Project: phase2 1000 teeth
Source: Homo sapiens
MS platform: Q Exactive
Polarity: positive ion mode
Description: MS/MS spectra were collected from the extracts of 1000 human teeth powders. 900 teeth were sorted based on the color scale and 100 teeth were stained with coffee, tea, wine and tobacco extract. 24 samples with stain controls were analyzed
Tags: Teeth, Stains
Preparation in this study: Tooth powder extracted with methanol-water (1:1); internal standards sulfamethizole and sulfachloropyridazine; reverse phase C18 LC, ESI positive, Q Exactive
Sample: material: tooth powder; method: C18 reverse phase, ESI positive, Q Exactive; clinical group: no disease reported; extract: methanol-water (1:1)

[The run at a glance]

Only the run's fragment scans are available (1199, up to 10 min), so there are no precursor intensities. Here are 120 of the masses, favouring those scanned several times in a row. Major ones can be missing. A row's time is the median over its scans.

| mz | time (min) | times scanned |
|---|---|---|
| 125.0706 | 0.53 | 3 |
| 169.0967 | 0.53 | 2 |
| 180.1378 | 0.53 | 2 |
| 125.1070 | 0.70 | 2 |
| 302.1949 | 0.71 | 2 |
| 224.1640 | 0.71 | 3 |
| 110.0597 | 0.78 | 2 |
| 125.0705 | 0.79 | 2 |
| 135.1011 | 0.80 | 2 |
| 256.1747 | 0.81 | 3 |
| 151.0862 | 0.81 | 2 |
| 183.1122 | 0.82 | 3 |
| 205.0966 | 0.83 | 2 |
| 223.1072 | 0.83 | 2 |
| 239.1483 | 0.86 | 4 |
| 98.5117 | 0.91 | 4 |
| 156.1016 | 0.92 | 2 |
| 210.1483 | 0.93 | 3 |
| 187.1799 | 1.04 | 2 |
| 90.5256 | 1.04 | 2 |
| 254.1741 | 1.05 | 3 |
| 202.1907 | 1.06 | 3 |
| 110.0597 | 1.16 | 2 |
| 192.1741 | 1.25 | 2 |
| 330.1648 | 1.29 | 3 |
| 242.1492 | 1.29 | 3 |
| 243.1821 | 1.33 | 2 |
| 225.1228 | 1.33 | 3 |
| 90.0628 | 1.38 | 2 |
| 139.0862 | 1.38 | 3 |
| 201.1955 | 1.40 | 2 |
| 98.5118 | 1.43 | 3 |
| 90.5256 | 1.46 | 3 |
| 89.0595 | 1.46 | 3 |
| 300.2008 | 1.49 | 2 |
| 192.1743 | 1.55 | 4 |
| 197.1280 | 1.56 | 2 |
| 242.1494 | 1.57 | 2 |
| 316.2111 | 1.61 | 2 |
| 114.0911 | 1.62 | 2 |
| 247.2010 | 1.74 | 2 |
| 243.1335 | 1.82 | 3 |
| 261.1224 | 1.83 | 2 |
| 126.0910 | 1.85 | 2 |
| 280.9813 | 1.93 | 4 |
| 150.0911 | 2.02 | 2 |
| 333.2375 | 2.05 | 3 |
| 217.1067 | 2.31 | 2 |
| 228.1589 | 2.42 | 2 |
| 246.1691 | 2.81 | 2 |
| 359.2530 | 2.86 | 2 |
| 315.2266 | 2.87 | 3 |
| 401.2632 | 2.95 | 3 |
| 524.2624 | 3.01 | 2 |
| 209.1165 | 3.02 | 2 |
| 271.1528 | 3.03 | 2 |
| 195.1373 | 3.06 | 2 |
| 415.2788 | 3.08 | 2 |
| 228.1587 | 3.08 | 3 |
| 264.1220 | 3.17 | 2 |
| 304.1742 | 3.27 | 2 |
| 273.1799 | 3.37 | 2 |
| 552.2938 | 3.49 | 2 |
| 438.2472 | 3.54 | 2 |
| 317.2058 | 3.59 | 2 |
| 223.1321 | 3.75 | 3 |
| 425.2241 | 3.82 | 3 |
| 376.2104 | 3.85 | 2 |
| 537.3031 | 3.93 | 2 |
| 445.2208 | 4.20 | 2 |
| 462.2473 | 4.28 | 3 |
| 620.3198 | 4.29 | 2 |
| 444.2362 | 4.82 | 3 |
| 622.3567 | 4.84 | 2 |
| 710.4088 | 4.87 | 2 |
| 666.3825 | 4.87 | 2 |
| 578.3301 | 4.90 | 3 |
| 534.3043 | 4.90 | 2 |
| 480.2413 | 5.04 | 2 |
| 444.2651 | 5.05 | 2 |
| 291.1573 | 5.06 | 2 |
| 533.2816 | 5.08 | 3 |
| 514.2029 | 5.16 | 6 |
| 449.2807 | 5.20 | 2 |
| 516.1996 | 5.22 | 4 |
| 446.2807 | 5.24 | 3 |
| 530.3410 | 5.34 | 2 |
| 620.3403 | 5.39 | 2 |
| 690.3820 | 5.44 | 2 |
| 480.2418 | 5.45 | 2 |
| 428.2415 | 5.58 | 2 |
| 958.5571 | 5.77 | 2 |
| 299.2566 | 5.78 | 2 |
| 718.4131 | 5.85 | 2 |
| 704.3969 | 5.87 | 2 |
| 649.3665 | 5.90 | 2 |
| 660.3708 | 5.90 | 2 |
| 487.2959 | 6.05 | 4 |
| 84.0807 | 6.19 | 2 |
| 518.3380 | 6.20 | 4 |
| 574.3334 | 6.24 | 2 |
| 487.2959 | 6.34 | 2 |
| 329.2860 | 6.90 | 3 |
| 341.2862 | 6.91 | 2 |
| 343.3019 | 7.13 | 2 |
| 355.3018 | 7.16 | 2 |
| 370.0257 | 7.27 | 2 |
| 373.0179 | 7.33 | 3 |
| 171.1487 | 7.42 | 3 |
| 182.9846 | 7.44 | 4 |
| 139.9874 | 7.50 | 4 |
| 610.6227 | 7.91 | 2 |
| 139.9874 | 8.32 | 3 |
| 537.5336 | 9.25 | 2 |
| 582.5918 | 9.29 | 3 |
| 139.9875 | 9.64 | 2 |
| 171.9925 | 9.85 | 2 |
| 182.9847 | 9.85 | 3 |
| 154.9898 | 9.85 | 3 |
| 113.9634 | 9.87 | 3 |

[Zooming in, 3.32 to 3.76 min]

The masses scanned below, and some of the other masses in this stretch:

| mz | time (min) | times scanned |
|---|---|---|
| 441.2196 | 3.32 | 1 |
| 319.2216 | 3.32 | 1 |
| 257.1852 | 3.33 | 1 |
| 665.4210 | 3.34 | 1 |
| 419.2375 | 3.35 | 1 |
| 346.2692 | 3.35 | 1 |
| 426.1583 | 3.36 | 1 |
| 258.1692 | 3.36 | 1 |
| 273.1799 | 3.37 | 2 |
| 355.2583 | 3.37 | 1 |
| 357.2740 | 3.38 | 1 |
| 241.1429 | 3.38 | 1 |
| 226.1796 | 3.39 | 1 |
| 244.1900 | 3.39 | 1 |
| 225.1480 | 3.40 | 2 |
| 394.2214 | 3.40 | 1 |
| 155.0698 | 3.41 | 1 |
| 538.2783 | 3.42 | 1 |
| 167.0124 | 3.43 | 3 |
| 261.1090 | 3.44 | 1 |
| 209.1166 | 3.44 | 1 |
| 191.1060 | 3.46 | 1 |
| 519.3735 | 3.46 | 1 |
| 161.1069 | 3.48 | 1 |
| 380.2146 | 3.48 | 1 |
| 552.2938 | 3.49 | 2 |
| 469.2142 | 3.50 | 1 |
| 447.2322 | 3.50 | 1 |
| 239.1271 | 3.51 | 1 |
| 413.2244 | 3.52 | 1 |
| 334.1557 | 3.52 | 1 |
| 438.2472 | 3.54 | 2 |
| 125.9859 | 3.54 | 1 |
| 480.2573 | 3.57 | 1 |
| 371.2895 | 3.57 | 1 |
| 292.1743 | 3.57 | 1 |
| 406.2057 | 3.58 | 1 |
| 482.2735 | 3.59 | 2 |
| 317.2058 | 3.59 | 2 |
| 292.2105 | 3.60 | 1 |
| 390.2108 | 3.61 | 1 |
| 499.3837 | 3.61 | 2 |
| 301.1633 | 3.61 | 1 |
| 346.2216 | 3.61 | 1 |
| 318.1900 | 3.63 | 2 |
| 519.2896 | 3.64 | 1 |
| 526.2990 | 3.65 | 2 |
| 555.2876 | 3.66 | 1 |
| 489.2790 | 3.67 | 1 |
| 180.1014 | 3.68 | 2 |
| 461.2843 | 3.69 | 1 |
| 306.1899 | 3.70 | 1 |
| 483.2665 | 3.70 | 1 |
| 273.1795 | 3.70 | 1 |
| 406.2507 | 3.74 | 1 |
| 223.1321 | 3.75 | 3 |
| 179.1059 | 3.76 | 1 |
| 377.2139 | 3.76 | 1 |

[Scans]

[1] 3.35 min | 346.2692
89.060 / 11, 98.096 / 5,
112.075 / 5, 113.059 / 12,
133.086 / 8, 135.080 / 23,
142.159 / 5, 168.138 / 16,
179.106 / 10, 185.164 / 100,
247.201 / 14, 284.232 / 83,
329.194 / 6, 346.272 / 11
Best ion formula, uncertain: C17H36N3O4+.
Annotated peaks: 346.272 = C17H36N3O4+ precursor; 284.232 = C15H30N3O2+ loss of C2H6O2; 247.201 = C12H27N2O3+ loss of C5H9NO; 185.164 = C10H21N2O+ loss of C7H15NO3; 179.106 = C11H15O2+; 168.138 = C10H18NO+ loss of C7H18N2O3; 142.159 = C9H20N+; 135.080 = C9H11O+; 113.059 = C6H9O2+; 112.075 = C6H10NO+; 98.096 = C6H12N+

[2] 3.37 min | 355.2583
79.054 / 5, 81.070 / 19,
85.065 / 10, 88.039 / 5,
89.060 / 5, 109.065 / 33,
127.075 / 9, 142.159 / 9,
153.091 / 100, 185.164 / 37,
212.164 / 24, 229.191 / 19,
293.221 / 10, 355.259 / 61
Best ion formula, uncertain: C19H35N2O4+.
Annotated peaks: 355.259 = C19H35N2O4+ precursor; 293.221 = C17H29N2O2+ loss of C2H6O2; 229.191 = C12H25N2O2+ loss of C7H10O2; 212.164 = C12H22NO2+ loss of C7H13NO2; 185.164 = C10H21N2O+ loss of C9H14O3; 153.091 = C9H13O2+; 142.159 = C9H20N+; 127.075 = C7H11O2+; 109.065 = C7H9O+; 88.039 = C3H6NO2+; 85.065 = C5H9O+; 81.070 = C6H9+; 79.054 = C6H7+

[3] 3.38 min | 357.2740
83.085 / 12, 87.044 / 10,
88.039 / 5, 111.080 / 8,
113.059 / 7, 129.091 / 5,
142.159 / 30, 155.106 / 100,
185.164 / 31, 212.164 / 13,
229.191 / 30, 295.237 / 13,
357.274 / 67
Best ion formula, uncertain: C19H37N2O4+.
Annotated peaks: 357.274 = C19H37N2O4+ precursor; 295.237 = C17H31N2O2+ loss of C2H6O2; 229.191 = C12H25N2O2+ loss of C7H12O2; 212.164 = C12H22NO2+ loss of C7H15NO2; 185.164 = C10H21N2O+ loss of C9H16O3; 155.106 = C9H15O2+; 142.159 = C9H20N+; 129.091 = C7H13O2+; 113.059 = C6H9O2+; 111.080 = C7H11O+; 88.039 = C3H6NO2+; 87.044 = C4H7O2+; 83.085 = C6H11+

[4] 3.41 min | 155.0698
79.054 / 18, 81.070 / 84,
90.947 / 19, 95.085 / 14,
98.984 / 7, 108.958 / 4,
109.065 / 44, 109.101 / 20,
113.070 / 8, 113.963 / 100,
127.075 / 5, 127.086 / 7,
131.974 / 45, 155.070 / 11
Ion formula C8H11O3+; adduct and structure open.

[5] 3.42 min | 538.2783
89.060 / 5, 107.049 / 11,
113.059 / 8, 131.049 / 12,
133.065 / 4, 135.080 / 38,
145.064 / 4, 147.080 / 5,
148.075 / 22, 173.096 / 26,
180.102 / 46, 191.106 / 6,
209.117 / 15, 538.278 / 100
Best ion formula, uncertain: C29H41NNaO7+. Another ion of the same compound would help confirm this.
Annotated peaks: 538.278 = C29H41NNaO7+ precursor; 209.117 = C12H17O3+; 191.106 = C12H15O2+; 180.102 = C10H14NO2+; 173.096 = C12H13O+; 148.075 = C9H10NO+; 147.080 = C10H11O+; 145.064 = C10H9O+; 135.080 = C9H11O+; 133.065 = C9H9O+; 131.049 = C9H7O+; 113.059 = C6H9O2+; 107.049 = C7H7O+

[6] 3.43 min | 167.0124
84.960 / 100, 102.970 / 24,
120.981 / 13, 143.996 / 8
Reads as inorganic or metal-containing ion.

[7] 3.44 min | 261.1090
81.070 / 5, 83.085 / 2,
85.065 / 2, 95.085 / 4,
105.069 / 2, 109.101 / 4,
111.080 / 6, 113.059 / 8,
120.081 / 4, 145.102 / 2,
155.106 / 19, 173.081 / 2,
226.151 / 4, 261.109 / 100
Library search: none. Candidate ion formulas, none certain: C10H22KO5+ 0.09. Low-mass fragments fit 155.106 C9H15O2+, 113.059 C6H9O2+, 111.080 C7H11O+, 109.101 C8H13+, 105.069 C8H9+, 95.085 C7H11+, 85.065 C5H9O+, 83.085 C6H11+, 81.070 C6H9+.

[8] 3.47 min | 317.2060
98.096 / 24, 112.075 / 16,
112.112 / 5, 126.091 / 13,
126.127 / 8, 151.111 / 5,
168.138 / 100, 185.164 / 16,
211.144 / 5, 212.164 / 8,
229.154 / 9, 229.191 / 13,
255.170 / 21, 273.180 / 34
Ion C15H29N2O5+, likely [M+H]+ of C15H28N2O5; structure open.
Annotated peaks: 273.180 = C13H25N2O4+ loss of C2H4O; 255.170 = C13H23N2O3+ loss of C2H6O2; 229.191 = C12H25N2O2+ loss of C3H4O3; 229.154 = C11H21N2O3+ loss of C4H8O2; 212.164 = C12H22NO2+ loss of C3H7NO3; 211.144 = C11H19N2O2+ loss of C4H10O3; 185.164 = C10H21N2O+ loss of C5H8O4; 168.138 = C10H18NO+ loss of C5H11NO4; 151.111 = C10H15O+ loss of C5H14N2O4; 126.127 = C8H16N+ loss of C7H13NO5; 126.091 = C7H12NO+ loss of C8H17NO4; 112.112 = C7H14N+; 112.075 = C6H10NO+; 98.096 = C6H12N+

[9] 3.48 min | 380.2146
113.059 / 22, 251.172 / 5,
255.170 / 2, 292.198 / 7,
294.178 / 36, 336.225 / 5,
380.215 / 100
Best ion formula, uncertain: C17H31N3NaO5+.
Annotated peaks: 380.215 = C17H31N3NaO5+ precursor; 336.225 = C16H31N3NaO3+ loss of CO2; 294.178 = C13H25N3NaO3+ loss of C4H6O2; 292.198 = C14H27N3NaO2+ loss of C3H4O3; 255.170 = C13H23N2O3+ loss of C4H8NNaO2; 251.172 = C12H24N2NaO2+ loss of C5H7NO3; 113.059 = C6H9O2+

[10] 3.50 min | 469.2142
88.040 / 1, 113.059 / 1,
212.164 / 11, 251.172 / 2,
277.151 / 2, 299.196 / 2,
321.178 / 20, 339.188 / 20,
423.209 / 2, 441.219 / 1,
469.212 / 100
Ion C20H34N2NaO9+, likely [M+Na]+ of C20H34N2O9; structure open. Class: Carboxylic acids and derivatives.
Annotated peaks: 469.212 = C20H34N2NaO9+ precursor; 441.219 = C19H34N2NaO8+ loss of CO; 423.209 = C19H32N2NaO7+ loss of CH2O2; 339.188 = C15H28N2NaO5+ loss of C5H6O4; 321.178 = C15H26N2NaO4+ loss of C5H8O5; 277.151 = C13H22N2NaO3+ loss of C7H12O6; 251.172 = C12H24N2NaO2+; 212.164 = C12H22NO2+; 113.059 = C6H9O2+

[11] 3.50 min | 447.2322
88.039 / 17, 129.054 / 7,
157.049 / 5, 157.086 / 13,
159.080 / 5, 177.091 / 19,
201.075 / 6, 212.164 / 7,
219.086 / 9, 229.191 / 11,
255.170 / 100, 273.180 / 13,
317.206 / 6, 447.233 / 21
Appears at about the same time as scan 10, and together they fit one molecule, C20H34N2O9, as [M+Na]+ there and [M+H]+ here. So this ion is probably C20H35N2O9+.
Annotated peaks: 447.233 = C20H35N2O9+ precursor; 317.206 = C15H29N2O5+ loss of C5H6O4; 273.180 = C13H25N2O4+ loss of C7H10O5; 255.170 = C13H23N2O3+ loss of C7H12O6; 229.191 = C12H25N2O2+; 219.086 = C9H15O6+; 212.164 = C12H22NO2+; 201.075 = C9H13O5+; 177.091 = C11H13O2+; 159.080 = C11H11O+; 157.086 = C8H13O3+; 157.049 = C7H9O4+; 129.054 = C6H9O3+; 88.039 = C3H6NO2+

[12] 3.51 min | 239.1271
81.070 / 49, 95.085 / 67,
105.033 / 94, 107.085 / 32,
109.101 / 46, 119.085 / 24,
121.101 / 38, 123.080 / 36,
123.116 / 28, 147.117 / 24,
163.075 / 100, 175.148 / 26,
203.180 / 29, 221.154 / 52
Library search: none. Formula: undetermined. Precursor loses C5H8O4 to 107.085. Low-mass fragments fit 147.117 C11H15+, 123.116 C9H15+, 123.080 C8H11O+, 121.101 C9H13+, 119.085 C9H11+, 109.101 C8H13+, 107.085 C8H11+, 95.085 C7H11+, 81.070 C6H9+.

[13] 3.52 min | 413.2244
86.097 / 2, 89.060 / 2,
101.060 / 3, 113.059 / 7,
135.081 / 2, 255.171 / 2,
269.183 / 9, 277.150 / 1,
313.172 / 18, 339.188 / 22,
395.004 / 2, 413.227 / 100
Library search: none. Formula: undetermined. Low-mass fragments fit 135.081 C9H11O+, 113.059 C6H9O2+, 101.060 C5H9O2+, 89.060 C4H9O2+, 86.097 C5H12N+.

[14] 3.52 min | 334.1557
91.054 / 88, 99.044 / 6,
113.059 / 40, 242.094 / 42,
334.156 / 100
Best ion formula, uncertain: C19H25ClNO2+.
Annotated peaks: 334.156 = C19H25ClNO2+ precursor; 242.094 = C12H17ClNO2+ loss of C7H8; 113.059 = C6H9O2+; 99.044 = C5H7O2+; 91.054 = C7H7+

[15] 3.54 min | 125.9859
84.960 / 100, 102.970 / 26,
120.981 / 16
Probably not a sample metabolite as such: calcium adduct ion, CaC3H4NO2+.

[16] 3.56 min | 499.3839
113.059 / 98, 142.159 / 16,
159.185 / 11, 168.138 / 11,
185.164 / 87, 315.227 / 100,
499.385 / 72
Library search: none. Candidate ion formulas, none certain: C26H51N4O5+ 0.38. Low-mass fragments fit 168.138 C10H18NO+, 159.185 C9H23N2+, 142.159 C9H20N+, 113.059 C6H9O2+.

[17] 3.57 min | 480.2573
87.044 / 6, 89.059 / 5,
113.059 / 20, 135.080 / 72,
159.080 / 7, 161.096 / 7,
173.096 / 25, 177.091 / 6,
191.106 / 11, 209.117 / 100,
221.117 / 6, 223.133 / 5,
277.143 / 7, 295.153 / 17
Ion C25H38NO8+, likely [M+NH4]+ of C25H34O8; structure open.
Annotated peaks: 295.153 = C16H23O5+ loss of C9H15NO3; 277.143 = C16H21O4+; 223.133 = C13H19O3+; 221.117 = C13H17O3+; 209.117 = C12H17O3+; 191.106 = C12H15O2+; 177.091 = C11H13O2+; 173.096 = C12H13O+; 161.096 = C11H13O+; 159.080 = C11H11O+; 135.080 = C9H11O+; 113.059 = C6H9O2+; 89.059 = C4H9O2+; 87.044 = C4H7O2+

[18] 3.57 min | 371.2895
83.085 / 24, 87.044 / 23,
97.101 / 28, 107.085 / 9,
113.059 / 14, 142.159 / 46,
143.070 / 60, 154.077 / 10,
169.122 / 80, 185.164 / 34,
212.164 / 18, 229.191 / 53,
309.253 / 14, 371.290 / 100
Best ion formula, uncertain: C20H39N2O4+.
Annotated peaks: 371.290 = C20H39N2O4+ precursor; 309.253 = C18H33N2O2+ loss of C2H6O2; 229.191 = C12H25N2O2+ loss of C8H14O2; 212.164 = C12H22NO2+ loss of C8H17NO2; 185.164 = C10H21N2O+ loss of C10H18O3; 169.122 = C10H17O2+; 154.077 = C12H10+•; 143.070 = C7H11O3+; 142.159 = C9H20N+; 113.059 = C6H9O2+; 107.085 = C8H11+; 97.101 = C7H13+; 87.044 = C4H7O2+; 83.085 = C6H11+

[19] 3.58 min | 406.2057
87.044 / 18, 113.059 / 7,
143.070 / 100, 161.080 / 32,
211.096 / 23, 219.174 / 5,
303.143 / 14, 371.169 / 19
Ion C18H32NO9+, likely [M+NH4]+ of C18H28O9; structure open.
Annotated peaks: 371.169 = C18H27O8+ loss of H2O + NH3; 303.143 = C14H23O7+ loss of C4H9NO2; 219.174 = C15H23O+ loss of C3H9NO8; 211.096 = C11H15O4+ loss of C7H17NO5; 161.080 = C7H13O4+; 143.070 = C7H11O3+; 113.059 = C6H9O2+; 87.044 = C4H7O2+

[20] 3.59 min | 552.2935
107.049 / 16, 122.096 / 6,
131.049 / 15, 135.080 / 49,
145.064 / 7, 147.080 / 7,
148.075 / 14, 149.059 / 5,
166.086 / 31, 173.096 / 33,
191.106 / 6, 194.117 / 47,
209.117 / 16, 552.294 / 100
Best ion formula, uncertain: C32H42NO7+.
Annotated peaks: 552.294 = C32H42NO7+ precursor; 209.117 = C12H17O3+; 194.117 = C11H16NO2+; 191.106 = C12H15O2+; 173.096 = C12H13O+; 166.086 = C9H12NO2+; 149.059 = C9H9O2+; 148.075 = C9H10NO+; 147.080 = C10H11O+; 145.064 = C10H9O+; 135.080 = C9H11O+; 131.049 = C9H7O+; 122.096 = C8H12N+; 107.049 = C7H7O+
Chance of each structure for C32H41NO7 [M+H]+: CCN(CC)c1ccc(C(=O)OCC(O)COc2ccc(C(C)(C)c3ccc(OCC(O)CO)cc3)cc2)cc1 (in silico) 0.12; none of these 0.88

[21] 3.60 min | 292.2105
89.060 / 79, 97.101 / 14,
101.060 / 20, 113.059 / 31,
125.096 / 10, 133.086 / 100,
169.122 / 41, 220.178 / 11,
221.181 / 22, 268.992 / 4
Best ion formula, uncertain: C14H30NO5+.
Annotated peaks: 133.086 = C6H13O3+ loss of C8H17NO2; 125.096 = C8H13O+; 113.059 = C6H9O2+; 101.060 = C5H9O2+ loss of C9H21NO3; 97.101 = C7H13+ loss of C7H17NO5; 89.060 = C4H9O2+

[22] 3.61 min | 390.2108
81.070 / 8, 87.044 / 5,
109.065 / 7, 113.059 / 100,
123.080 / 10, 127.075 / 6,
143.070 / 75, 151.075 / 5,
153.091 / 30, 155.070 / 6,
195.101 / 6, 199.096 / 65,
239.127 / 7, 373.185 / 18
Ion C18H32NO8+, likely [M+NH4]+ of C18H28O8; structure open.
Annotated peaks: 373.185 = C18H29O8+ loss of NH3; 239.127 = C13H19O4+ loss of C5H13NO4; 199.096 = C10H15O4+ loss of C8H17NO4; 195.101 = C11H15O3+ loss of C7H17NO5; 155.070 = C8H11O3+; 153.091 = C9H13O2+; 151.075 = C9H11O2+; 143.070 = C7H11O3+; 127.075 = C7H11O2+; 123.080 = C8H11O+; 113.059 = C6H9O2+; 109.065 = C7H9O+; 87.044 = C4H7O2+; 81.070 = C6H9+

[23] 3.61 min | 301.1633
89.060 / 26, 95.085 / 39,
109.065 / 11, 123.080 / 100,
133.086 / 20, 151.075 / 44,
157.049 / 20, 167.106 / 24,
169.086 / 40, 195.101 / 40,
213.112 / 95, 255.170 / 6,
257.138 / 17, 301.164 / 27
Best ion formula, uncertain: C15H25O6+. Another ion of the same compound would help confirm this.
Annotated peaks: 301.164 = C15H25O6+ precursor; 257.138 = C13H21O5+ loss of C2H4O; 213.112 = C11H17O4+ loss of C4H8O2; 195.101 = C11H15O3+ loss of C4H10O3; 169.086 = C9H13O3+ loss of C6H12O3; 167.106 = C10H15O2+ loss of C5H10O4; 157.049 = C7H9O4+ loss of C8H16O2; 151.075 = C9H11O2+ loss of C6H14O4; 133.086 = C6H13O3+ loss of C9H12O3; 123.080 = C8H11O+ loss of C7H14O5; 109.065 = C7H9O+ loss of C8H16O5; 95.085 = C7H11+; 89.060 = C4H9O2+

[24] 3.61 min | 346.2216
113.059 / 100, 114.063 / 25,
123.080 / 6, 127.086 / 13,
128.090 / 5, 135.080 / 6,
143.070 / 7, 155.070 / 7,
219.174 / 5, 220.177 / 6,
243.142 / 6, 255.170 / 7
Best ion formula, uncertain: C17H32NO6+.
Annotated peaks: 219.174 = C15H23O+; 155.070 = C8H11O3+ loss of C9H21NO3; 143.070 = C7H11O3+; 135.080 = C9H11O+; 123.080 = C8H11O+; 113.059 = C6H9O2+

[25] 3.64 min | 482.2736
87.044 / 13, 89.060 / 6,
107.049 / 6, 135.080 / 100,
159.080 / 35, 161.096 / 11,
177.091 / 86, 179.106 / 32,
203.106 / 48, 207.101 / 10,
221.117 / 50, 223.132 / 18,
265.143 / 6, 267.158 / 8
Ion C25H40NO8+, likely [M+NH4]+ of C25H36O8; structure open.
Annotated peaks: 267.158 = C15H23O4+; 265.143 = C15H21O4+; 223.132 = C13H19O3+; 221.117 = C13H17O3+; 207.101 = C12H15O3+; 203.106 = C13H15O2+; 179.106 = C11H15O2+; 177.091 = C11H13O2+; 161.096 = C11H13O+; 159.080 = C11H11O+; 135.080 = C9H11O+; 107.049 = C7H7O+; 89.060 = C4H9O2+; 87.044 = C4H7O2+

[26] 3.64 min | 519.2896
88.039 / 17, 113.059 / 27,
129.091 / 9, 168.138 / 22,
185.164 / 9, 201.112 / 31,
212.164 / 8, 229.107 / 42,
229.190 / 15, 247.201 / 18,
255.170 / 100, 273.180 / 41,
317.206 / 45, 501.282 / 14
Ion C24H43N2O10+, likely [M+H]+ of C24H42N2O10; structure open.
Annotated peaks: 317.206 = C15H29N2O5+; 273.180 = C13H25N2O4+; 255.170 = C13H23N2O3+; 247.201 = C12H27N2O3+; 229.190 = C12H25N2O2+; 229.107 = C11H17O5+; 212.164 = C12H22NO2+; 201.112 = C10H17O4+; 185.164 = C10H21N2O+; 168.138 = C10H18NO+; 129.091 = C7H13O2+; 113.059 = C6H9O2+; 88.039 = C3H6NO2+

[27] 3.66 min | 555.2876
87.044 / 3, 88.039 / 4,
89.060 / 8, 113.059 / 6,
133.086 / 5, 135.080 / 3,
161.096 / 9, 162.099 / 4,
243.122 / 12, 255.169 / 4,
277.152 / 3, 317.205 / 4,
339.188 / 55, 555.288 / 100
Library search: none. Formula: undetermined. Low-mass fragments fit 133.086 C6H13O3+, 113.059 C6H9O2+, 89.060 C4H9O2+, 88.039 C3H6NO2+. Commonly read as 89.060 (polyethylene glycol unit), though other structures fit.

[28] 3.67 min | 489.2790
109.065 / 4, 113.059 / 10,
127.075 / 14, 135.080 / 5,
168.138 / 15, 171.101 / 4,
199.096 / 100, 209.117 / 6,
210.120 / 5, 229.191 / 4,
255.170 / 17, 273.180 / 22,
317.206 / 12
Ion C23H41N2O9+, likely [M+H]+ of C23H40N2O9; structure open.
Annotated peaks: 317.206 = C15H29N2O5+ loss of C8H12O4; 273.180 = C13H25N2O4+; 255.170 = C13H23N2O3+; 229.191 = C12H25N2O2+; 209.117 = C12H17O3+; 199.096 = C10H15O4+; 171.101 = C9H15O3+; 168.138 = C10H18NO+; 135.080 = C9H11O+; 127.075 = C7H11O2+; 113.059 = C6H9O2+; 109.065 = C7H9O+

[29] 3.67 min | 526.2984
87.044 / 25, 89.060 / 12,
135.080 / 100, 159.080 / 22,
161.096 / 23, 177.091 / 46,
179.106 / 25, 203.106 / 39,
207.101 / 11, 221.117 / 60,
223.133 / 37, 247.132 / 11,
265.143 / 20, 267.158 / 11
Ion C27H44NO9+, likely [M+NH4]+ of C27H40O9; structure open.
Annotated peaks: 267.158 = C15H23O4+; 265.143 = C15H21O4+; 247.132 = C15H19O3+; 223.133 = C13H19O3+; 221.117 = C13H17O3+; 207.101 = C12H15O3+; 203.106 = C13H15O2+; 179.106 = C11H15O2+; 177.091 = C11H13O2+; 161.096 = C11H13O+; 159.080 = C11H11O+; 135.080 = C9H11O+; 89.060 = C4H9O2+; 87.044 = C4H7O2+

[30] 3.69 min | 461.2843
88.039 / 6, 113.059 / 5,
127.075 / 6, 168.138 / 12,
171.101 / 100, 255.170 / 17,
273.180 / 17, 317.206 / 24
Ion C22H41N2O8+, likely [M+H]+ of C22H40N2O8; structure open.
Annotated peaks: 317.206 = C15H29N2O5+ loss of C7H12O3; 273.180 = C13H25N2O4+ loss of C9H16O4; 255.170 = C13H23N2O3+; 171.101 = C9H15O3+; 168.138 = C10H18NO+; 127.075 = C7H11O2+; 113.059 = C6H9O2+; 88.039 = C3H6NO2+

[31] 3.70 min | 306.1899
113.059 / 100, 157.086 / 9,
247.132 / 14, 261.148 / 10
Best ion formula, uncertain: C14H28NO6+.
Annotated peaks: 157.086 = C8H13O3+ loss of C6H15NO3; 113.059 = C6H9O2+ loss of C8H19NO4

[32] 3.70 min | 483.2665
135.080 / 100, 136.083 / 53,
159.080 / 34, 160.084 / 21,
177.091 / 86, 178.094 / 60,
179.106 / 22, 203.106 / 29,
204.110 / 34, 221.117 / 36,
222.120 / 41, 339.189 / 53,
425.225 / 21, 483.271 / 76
Elutes with scan 30, and together they fit one molecule, C22H40N2O8, as [M+H]+ there and [M+Na]+ here. Going by this scan only: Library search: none. Formula: undetermined. Low-mass fragments fit 135.080 C9H11O+.

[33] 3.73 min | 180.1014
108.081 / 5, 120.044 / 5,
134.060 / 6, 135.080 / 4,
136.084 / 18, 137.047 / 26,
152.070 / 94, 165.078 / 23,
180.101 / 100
Tentatively ethyl 4-(methylamino)benzoate, CCOC(=O)c1ccc(NC)cc1 (C10H13NO2, [M+H]+).
Annotated peaks: 180.101 = C10H14NO2+ precursor; 165.078 = C9H11NO2+•; 152.070 = C8H10NO2+ loss of C2H4; 137.047 = C7H7NO2+•; 135.080 = C9H11O+ loss of CH3NO; 134.060 = C8H8NO+ loss of C2H6O; 120.044 = C7H6NO+ loss of C3H8O; 108.081 = C7H10N+ loss of C3H4O2
Chance of each structure for C10H13NO2 [M+H]+: ethyl 4-(methylamino)benzoate, CCOC(=O)c1ccc(NC)cc1 0.54; none of these 0.46

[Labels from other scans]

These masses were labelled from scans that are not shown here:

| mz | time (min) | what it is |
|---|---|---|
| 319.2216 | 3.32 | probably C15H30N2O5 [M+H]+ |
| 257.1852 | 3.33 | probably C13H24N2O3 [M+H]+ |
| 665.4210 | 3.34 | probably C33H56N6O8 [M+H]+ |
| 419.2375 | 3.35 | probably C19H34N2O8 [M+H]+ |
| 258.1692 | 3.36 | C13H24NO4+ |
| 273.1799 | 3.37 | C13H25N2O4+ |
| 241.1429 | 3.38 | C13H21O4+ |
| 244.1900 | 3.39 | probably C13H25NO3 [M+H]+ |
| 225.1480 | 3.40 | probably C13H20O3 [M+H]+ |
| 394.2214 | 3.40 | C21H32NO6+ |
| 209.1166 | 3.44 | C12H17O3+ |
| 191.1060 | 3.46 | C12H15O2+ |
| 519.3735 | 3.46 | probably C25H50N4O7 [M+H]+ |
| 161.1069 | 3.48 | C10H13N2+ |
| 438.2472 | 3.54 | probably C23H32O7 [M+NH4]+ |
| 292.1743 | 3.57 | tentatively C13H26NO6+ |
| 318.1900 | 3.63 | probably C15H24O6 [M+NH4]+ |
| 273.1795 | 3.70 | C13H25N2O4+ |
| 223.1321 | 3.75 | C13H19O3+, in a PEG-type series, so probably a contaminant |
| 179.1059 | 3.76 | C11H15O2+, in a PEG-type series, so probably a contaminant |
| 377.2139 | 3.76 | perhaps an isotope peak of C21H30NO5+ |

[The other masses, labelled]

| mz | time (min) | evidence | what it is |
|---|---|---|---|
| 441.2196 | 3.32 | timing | probably [M+Na]+ of the molecule that gives 419.2375 (C19H34N2O8) |
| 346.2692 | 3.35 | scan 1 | tentatively C17H36N3O4+ |
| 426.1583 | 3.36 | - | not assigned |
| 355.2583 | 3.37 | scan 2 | tentatively C19H35N2O4+ |
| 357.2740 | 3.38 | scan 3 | tentatively C19H37N2O4+ |
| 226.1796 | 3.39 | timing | probably [M+H-H2O]+ of the molecule that gives 244.1900 (C13H25NO3) |
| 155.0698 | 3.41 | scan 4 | probably C8H11O3+ |
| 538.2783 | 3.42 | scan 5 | tentatively C29H41NNaO7+ |
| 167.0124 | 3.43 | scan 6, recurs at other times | probably an inorganic or metal-containing ion (perhaps background, or a peak's tail) |
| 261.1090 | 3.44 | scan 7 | not assigned |
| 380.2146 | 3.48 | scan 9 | tentatively C17H31N3NaO5+ |
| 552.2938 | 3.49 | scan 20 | tentatively C32H42NO7+ |
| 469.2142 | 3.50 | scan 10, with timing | probably [M+Na]+ of the molecule that gives 447.2322 (C20H34N2O9) |
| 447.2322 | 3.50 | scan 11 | probably C20H34N2O9 [M+H]+ |
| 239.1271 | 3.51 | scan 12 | not assigned |
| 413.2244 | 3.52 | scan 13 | not assigned |
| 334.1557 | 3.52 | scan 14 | tentatively C19H25ClNO2+ |
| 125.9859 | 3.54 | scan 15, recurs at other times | probably a calcium adduct ion (perhaps background, or a peak's tail) |
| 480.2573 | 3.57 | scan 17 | probably C25H34O8 [M+NH4]+ |
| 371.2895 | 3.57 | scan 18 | tentatively C20H39N2O4+ |
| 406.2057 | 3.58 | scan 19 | probably C18H28O9 [M+NH4]+ |
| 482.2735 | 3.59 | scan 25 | probably C25H36O8 [M+NH4]+ |
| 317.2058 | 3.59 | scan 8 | probably C15H28N2O5 [M+H]+ |
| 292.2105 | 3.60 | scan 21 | tentatively C14H30NO5+ |
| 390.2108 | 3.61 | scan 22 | probably C18H28O8 [M+NH4]+ |
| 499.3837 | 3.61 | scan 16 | not assigned |
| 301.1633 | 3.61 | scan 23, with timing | probably [M+H]+ of the molecule that gives 318.1900 (C15H24O6) |
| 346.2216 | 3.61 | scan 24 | tentatively C17H32NO6+ |
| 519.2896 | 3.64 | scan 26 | probably C24H42N2O10 [M+H]+ |
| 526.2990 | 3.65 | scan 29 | probably C27H40O9 [M+NH4]+ |
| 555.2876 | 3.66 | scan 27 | not assigned |
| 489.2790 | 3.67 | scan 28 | probably C23H40N2O9 [M+H]+ |
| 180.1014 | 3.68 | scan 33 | tentatively ethyl 4-(methylamino)benzoate, C10H13NO2 [M+H]+ |
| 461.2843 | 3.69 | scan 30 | probably C22H40N2O8 [M+H]+ |
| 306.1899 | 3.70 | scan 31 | tentatively C14H28NO6+ |
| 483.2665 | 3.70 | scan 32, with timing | probably [M+Na]+ of the molecule that gives 461.2843 (C22H40N2O8) |
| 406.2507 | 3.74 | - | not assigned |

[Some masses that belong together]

- At 3.35 min, 2 masses probably come from one molecule, C19H34N2O8: 419.2375 [M+H]+ and 441.2196 [M+Na]+.
- At 3.39 min, 2 masses probably come from one molecule, C13H25NO3: 244.1900 [M+H]+ and 226.1796 [M+H-H2O]+.
- At 3.50 min, 2 masses probably come from one molecule, C20H34N2O9: 447.2322 [M+H]+ and 469.2142 [M+Na]+.
- At 3.63 min, 2 masses probably come from one molecule, C15H24O6: 318.1900 [M+NH4]+ and 301.1633 [M+H]+.
- At 3.69 min, 2 masses probably come from one molecule, C22H40N2O8: 461.2843 [M+H]+ and 483.2665 [M+Na]+.